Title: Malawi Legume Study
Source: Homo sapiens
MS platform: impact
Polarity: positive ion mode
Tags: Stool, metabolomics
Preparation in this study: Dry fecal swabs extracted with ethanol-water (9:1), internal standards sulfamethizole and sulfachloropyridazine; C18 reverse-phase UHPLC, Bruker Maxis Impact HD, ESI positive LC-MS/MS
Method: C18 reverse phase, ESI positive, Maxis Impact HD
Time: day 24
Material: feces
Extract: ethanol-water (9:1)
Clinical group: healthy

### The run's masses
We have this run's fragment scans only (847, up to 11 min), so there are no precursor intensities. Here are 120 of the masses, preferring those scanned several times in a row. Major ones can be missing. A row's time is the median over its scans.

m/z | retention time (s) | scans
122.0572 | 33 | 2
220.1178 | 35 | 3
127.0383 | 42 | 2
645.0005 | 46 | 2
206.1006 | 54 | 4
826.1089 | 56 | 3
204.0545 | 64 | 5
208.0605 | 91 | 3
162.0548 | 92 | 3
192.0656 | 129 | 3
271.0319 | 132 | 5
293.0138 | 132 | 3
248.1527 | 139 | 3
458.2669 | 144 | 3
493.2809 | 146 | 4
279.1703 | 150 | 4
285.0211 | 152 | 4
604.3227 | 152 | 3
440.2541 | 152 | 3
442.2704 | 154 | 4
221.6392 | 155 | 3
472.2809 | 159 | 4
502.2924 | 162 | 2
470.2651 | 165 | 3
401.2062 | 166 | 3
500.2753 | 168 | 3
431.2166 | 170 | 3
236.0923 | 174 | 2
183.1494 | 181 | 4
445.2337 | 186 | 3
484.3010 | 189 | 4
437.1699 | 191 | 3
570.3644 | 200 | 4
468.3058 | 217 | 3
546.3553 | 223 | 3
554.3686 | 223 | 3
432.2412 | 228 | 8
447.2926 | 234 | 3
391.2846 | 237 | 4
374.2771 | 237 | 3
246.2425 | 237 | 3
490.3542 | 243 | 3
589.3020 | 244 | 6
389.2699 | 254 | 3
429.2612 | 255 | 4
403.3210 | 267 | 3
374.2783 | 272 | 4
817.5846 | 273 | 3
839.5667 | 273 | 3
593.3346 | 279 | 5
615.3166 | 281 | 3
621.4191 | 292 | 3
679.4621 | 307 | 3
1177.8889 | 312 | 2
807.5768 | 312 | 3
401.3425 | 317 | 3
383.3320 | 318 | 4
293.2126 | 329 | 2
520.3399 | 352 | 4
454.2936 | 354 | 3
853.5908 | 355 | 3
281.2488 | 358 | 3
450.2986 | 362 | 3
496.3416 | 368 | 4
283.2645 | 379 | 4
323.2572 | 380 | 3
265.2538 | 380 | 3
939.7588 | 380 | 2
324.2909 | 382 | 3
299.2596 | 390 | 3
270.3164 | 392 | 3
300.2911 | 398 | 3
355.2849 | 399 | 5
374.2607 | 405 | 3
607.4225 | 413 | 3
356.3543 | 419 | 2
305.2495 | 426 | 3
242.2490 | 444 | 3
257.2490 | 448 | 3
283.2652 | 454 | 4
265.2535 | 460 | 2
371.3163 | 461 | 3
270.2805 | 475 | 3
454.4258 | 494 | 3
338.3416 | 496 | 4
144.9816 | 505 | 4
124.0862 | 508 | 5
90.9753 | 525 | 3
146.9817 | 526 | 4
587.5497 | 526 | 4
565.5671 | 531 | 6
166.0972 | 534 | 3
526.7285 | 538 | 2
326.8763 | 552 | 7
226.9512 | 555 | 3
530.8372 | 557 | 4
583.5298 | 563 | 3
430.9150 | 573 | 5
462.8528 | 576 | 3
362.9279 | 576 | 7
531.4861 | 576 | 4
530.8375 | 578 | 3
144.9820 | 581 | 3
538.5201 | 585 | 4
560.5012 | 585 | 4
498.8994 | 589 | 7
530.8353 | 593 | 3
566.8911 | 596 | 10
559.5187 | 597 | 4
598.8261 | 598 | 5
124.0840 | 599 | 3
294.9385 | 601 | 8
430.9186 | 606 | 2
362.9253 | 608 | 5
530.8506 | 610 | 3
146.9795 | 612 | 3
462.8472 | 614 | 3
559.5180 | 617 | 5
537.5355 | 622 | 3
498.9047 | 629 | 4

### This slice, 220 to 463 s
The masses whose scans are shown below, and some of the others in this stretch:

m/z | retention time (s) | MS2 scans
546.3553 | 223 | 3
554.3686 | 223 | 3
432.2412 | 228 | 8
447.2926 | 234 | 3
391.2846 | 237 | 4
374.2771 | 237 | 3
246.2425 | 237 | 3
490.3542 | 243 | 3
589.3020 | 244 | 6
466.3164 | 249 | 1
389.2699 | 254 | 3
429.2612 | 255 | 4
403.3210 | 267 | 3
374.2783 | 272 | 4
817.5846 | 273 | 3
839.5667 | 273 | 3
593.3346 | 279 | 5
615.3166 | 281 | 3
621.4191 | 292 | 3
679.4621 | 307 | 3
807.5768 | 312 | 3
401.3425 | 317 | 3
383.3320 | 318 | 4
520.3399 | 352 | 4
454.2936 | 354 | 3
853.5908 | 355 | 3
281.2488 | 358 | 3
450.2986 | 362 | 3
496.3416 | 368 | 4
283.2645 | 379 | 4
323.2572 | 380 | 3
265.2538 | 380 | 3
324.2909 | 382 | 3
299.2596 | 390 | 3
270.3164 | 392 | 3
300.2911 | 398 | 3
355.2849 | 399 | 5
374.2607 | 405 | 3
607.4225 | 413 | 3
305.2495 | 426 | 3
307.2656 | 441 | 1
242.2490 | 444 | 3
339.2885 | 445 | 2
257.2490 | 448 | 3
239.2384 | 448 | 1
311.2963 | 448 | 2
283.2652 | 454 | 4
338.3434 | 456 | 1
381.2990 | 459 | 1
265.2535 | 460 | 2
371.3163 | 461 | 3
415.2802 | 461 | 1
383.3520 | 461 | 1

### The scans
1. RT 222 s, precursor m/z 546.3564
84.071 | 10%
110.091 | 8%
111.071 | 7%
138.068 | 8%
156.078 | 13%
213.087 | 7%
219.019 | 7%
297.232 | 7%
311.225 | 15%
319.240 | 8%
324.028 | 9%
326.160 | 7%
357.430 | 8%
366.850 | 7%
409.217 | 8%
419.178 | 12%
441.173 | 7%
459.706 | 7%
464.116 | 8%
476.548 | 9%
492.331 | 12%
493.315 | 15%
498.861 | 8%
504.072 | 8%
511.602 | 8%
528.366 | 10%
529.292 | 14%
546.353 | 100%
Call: Best ion formula, uncertain: C30H48N3O6+. This scan alone may not settle the call.

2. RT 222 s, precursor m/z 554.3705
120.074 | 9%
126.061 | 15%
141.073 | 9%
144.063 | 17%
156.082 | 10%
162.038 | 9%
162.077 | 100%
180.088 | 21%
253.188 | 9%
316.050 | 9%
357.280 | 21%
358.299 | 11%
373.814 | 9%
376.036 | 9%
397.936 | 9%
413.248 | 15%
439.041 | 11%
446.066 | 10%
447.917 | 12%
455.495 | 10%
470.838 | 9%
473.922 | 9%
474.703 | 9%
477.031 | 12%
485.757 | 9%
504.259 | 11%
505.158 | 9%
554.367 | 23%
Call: Composition C30H52NO8+; not identified further. This scan alone may not settle the call.

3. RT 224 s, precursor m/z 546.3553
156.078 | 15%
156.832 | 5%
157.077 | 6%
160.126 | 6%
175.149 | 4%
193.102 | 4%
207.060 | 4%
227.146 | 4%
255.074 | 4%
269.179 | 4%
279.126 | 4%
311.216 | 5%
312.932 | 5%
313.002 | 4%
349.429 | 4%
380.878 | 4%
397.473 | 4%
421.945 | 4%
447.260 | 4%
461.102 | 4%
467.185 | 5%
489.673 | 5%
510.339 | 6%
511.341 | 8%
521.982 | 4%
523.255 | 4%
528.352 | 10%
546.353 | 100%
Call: Composition C30H48N3O6+; not identified further. This scan alone may not settle the call.

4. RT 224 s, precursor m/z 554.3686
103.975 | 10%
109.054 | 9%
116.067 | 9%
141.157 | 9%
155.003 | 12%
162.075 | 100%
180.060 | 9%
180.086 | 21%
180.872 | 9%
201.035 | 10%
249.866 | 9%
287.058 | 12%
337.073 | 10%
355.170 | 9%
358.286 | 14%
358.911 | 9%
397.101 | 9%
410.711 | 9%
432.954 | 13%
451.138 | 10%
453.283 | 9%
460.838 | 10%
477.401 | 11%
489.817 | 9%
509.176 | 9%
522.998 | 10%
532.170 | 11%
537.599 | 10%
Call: Likely formula C30H51NO8 ([M+H]+, ion C30H52NO8+). This scan alone may not settle the call.
Peak assignments:
- 453.283 = C25H41O7+
- 180.086 = C6H14NO5+
- 162.075 = C6H12NO4+
Structure candidates for C30H51NO8 [M+H]+, most likely first:
- CC(CCC(=O)O)C1CCC2C3C(OC4OC(CO)C(O)C(O)C4N)CC4CC(O)CCC4(C)C3CCC12C (in silico), p=0.14
- none of these, p=0.86

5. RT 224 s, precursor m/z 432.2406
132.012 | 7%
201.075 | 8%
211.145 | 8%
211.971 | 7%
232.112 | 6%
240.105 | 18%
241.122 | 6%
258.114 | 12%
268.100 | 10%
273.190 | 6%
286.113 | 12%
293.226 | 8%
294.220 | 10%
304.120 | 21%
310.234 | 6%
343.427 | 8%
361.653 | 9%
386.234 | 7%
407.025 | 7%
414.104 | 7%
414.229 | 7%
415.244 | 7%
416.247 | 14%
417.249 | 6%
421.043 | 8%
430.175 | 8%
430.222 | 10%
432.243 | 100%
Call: Precursor loses H2O to 414.229, CH2O2 to 386.234. No formula scored well. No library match.

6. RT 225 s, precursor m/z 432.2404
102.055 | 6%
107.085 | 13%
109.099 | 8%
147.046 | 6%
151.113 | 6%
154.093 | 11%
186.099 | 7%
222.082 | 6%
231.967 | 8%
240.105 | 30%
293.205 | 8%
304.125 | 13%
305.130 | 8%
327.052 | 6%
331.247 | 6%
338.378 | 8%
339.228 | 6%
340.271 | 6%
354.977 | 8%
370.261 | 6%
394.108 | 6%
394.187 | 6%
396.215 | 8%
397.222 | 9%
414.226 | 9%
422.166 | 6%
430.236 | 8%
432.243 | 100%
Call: Low-mass fragments fit 107.085 C8H11+, 102.055 C4H8NO2+. No formula scored well. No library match.

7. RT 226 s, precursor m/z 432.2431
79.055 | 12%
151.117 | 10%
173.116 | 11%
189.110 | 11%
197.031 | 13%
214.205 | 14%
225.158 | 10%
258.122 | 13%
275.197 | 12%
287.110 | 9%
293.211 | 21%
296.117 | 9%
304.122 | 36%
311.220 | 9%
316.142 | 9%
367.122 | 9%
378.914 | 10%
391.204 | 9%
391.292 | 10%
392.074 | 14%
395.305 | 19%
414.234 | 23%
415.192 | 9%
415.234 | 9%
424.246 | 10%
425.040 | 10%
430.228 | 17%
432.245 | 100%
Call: Precursor loses H2O to 414.234. Low-mass fragments fit 79.055 C6H7+. No formula scored well. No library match.

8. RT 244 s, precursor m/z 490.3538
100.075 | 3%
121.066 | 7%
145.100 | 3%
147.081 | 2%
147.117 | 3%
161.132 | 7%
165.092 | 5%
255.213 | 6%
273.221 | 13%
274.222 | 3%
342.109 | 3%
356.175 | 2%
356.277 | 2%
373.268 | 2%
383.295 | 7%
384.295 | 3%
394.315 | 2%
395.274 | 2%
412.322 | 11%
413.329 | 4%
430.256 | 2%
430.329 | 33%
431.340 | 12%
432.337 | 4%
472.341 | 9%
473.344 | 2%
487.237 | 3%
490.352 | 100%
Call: Composition C29H48NO5+; not identified further.
Peak assignments:
- 490.352 = precursor
- 472.341 = C29H46NO4+ (H2O lost)
- 430.329 = C27H44NO3+ (C2H4O2 lost)
- 412.322 = C27H42NO2+ (C2H6O3 lost)
- 383.295 = C26H39O2+
- 273.221 = C19H29O+
- 255.213 = C19H27+
- 165.092 = C10H13O2+
- 161.132 = C12H17+
- 147.117 = C11H15+
- 147.081 = C10H11O+
- 121.066 = C8H9O+
- 100.075 = C5H10NO+

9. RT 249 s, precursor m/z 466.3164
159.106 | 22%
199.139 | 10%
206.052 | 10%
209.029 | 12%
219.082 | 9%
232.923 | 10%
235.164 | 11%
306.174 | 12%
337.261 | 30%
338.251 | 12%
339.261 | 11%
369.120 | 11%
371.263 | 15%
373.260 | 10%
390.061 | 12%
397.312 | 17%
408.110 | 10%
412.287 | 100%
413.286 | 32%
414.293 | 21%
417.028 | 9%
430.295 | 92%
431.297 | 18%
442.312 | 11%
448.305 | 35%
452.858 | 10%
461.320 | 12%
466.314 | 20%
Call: Composition C26H44NO6+; not identified further.
Peak assignments:
- 466.314 = precursor
- 448.305 = C26H42NO5+ (H2O lost)
- 430.295 = C26H40NO4+ (2 H2O lost)
- 412.287 = C26H38NO3+ (3 H2O lost)
- 373.260 = C20H37O6+ (C6H7N lost)
- 338.251 = C16H36NO6+
- 219.082 = C16H11O+

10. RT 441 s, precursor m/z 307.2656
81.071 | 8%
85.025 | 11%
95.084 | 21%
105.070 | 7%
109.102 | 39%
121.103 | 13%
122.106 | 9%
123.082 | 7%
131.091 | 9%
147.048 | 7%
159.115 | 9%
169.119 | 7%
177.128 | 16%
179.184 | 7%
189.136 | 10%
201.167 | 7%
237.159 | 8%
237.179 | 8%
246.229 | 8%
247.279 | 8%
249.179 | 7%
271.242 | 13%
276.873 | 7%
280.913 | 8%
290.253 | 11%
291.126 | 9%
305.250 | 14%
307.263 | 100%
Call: Composition C20H35O2+; not identified further. This scan alone may not settle the call.

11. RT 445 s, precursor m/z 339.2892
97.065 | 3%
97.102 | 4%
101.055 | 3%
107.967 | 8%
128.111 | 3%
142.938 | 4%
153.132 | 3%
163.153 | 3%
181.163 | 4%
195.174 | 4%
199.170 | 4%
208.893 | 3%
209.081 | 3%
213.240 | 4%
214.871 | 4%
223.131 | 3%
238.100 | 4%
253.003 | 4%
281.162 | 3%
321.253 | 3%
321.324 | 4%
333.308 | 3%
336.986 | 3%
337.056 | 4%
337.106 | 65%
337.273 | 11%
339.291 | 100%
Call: Best ion formula, uncertain: C21H39O3+. This scan alone may not settle the call.

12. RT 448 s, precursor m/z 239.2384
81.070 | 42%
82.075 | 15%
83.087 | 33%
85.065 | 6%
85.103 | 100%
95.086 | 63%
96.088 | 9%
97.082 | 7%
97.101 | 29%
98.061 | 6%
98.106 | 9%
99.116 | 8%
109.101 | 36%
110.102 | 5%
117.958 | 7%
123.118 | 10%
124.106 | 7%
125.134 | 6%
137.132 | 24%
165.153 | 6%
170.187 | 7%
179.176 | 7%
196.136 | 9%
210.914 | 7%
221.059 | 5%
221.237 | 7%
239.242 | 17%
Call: Composition C16H31O+; not identified further. Class: Fatty Acyls.
Peak assignments:
- 137.132 = C10H17+
- 125.134 = C9H17+
- 123.118 = C9H15+
- 109.101 = C8H13+
- 99.116 = C7H15+
- 97.101 = C7H13+
- 95.086 = C7H11+
- 85.065 = C5H9O+
- 83.087 = C6H11+
- 81.070 = C6H9+

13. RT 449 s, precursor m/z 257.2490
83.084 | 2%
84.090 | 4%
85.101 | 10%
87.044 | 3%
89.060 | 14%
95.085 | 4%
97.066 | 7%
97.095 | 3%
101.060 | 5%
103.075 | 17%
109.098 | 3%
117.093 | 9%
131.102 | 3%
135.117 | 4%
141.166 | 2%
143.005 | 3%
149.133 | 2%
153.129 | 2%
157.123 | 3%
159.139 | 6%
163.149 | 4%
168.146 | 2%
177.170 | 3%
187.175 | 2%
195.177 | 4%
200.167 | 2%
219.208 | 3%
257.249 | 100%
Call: Composition C16H33O2+; not identified further.

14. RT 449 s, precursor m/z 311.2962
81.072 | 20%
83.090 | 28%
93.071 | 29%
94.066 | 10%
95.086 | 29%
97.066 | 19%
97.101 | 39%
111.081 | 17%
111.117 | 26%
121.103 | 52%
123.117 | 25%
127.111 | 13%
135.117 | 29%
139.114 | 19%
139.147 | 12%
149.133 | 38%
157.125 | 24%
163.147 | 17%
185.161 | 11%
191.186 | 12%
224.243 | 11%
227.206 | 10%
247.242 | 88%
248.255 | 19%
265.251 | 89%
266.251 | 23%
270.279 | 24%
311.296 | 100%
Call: Likely formula C20H38O2 ([M+H]+, ion C20H39O2+). This scan alone may not settle the call.
Peak assignments:
- 311.296 = precursor
- 265.251 = C18H33O+ (C2H6O lost)
- 247.242 = C18H31+
- 163.147 = C12H19+
- 149.133 = C11H17+
- 135.117 = C10H15+
- 127.111 = C8H15O+
- 123.117 = C9H15+
- 111.117 = C8H15+
- 111.081 = C7H11O+
- 97.101 = C7H13+
- 97.066 = C6H9O+
- 95.086 = C7H11+
- 93.071 = C7H9+

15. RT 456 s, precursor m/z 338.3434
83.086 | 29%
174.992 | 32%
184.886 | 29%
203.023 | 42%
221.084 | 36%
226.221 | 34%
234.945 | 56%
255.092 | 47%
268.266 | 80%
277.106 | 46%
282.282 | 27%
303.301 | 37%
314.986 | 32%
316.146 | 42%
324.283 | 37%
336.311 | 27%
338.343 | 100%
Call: Best ion formula, uncertain: C22H44NO+. This scan alone may not settle the call.

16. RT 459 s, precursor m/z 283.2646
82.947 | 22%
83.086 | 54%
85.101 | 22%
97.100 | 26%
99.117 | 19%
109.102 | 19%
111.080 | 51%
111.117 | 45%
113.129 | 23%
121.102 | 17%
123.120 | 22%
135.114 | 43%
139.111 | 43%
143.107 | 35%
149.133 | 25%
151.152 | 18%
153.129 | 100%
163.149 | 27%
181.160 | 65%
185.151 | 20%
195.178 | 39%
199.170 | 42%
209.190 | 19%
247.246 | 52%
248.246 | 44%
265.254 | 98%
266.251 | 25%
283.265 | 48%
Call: Composition C18H35O2+; not identified further.

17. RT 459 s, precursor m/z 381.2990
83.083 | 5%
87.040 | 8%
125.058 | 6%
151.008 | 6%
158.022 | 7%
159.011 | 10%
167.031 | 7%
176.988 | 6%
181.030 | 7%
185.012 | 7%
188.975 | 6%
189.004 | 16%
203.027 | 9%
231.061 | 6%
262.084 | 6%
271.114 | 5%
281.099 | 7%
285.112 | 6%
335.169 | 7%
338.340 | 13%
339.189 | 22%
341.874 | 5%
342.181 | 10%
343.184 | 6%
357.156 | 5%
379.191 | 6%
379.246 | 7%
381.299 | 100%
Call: Best ion formula, uncertain: C23H41O4+. This scan alone may not settle the call.

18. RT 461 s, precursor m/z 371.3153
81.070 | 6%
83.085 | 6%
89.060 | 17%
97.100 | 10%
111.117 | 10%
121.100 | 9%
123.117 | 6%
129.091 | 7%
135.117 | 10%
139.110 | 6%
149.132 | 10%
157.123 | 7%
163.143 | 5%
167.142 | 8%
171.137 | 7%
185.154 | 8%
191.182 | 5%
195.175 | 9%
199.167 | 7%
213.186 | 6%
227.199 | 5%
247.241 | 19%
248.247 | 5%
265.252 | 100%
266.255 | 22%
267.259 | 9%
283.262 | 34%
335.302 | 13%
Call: Best ion formula, uncertain: C22H43O4+.
Peak assignments:
- 283.262 = C18H35O2+ (C4H8O2 lost)
- 265.252 = C18H33O+
- 227.199 = C14H27O2+
- 213.186 = C13H25O2+
- 195.175 = C13H23O+
- 185.154 = C11H21O2+
- 171.137 = C10H19O2+
- 167.142 = C11H19O+
- 157.123 = C9H17O2+
- 149.132 = C11H17+
- 135.117 = C10H15+
- 129.091 = C7H13O2+
- 123.117 = C9H15+
- 121.100 = C9H13+
- 111.117 = C8H15+
- 97.100 = C7H13+
- 83.085 = C6H11+
- 81.070 = C6H9+

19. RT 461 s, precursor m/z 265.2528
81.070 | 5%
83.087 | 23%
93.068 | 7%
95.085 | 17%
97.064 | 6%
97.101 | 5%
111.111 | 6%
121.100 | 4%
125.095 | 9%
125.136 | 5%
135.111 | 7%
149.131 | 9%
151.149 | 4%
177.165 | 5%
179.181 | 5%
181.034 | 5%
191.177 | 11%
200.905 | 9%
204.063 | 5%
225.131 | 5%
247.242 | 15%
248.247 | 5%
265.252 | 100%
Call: Likely formula C18H32O ([M+H]+, ion C18H33O+).

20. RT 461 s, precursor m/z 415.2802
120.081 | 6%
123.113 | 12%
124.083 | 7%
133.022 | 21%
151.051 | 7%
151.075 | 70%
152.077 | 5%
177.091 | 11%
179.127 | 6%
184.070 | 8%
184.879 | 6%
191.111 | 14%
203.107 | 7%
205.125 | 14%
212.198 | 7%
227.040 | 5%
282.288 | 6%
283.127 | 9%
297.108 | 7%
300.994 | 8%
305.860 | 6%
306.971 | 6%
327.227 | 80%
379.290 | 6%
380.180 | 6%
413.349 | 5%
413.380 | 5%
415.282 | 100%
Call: Best ion formula, uncertain: C24H40NaO4+. This scan alone may not settle the call.

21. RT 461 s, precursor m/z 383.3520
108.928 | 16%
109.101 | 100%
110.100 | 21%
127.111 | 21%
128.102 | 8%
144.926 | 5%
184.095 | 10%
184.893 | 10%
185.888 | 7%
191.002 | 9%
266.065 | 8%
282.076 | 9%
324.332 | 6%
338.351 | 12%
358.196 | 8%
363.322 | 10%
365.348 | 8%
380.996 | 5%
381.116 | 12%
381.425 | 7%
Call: Best ion formula, uncertain: C24H47O3+.
Peak assignments:
- 127.111 = C8H15O+
- 109.101 = C8H13+

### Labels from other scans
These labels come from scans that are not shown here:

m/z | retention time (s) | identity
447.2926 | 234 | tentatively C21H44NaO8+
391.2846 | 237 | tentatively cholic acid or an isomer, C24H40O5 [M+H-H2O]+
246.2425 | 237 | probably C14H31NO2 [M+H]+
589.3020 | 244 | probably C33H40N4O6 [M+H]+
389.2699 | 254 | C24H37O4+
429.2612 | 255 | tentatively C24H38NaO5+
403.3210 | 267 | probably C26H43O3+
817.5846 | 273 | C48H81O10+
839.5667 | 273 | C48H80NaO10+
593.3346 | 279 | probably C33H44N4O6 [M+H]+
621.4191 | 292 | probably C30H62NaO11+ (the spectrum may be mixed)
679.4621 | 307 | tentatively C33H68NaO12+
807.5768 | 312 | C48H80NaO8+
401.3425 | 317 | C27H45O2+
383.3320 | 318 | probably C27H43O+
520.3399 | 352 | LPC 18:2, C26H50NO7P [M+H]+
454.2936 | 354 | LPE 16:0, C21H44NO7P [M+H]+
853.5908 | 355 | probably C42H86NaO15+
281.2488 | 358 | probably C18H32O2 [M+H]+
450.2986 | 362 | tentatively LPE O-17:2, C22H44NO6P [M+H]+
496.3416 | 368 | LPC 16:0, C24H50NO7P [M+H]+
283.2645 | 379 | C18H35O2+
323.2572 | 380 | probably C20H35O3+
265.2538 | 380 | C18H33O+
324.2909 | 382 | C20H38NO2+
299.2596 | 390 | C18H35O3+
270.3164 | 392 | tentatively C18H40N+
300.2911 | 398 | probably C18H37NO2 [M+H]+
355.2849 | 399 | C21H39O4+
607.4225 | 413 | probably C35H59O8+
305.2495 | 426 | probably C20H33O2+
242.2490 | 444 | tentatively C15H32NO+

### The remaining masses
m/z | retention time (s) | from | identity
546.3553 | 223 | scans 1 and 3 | tentatively C30H48N3O6+
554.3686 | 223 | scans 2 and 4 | probably C30H51NO8 [M+H]+
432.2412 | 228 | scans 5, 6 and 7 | unknown
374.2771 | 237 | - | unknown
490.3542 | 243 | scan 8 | C29H48NO5+
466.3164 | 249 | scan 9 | C26H44NO6+
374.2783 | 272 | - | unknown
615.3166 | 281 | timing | probably [M+Na]+ of the molecule that gives 593.3346 (C33H44N4O6)
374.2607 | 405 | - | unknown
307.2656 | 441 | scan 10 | probably C20H35O2+
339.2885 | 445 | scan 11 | tentatively C21H39O3+
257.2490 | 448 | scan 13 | probably C16H33O2+
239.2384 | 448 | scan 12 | C16H31O+
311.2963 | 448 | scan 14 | probably C20H38O2 [M+H]+
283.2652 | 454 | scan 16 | probably C18H35O2+
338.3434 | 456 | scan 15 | tentatively C22H44NO+
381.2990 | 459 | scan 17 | tentatively C23H41O4+
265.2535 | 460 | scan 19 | probably C18H32O [M+H]+
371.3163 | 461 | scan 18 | tentatively C22H43O4+
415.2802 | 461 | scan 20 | tentatively C24H40NaO4+
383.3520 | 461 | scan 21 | tentatively C24H47O3+

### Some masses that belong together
- At 279 s, 2 masses probably come from one molecule, C33H44N4O6: 593.3346 [M+H]+ and 615.3166 [M+Na]+.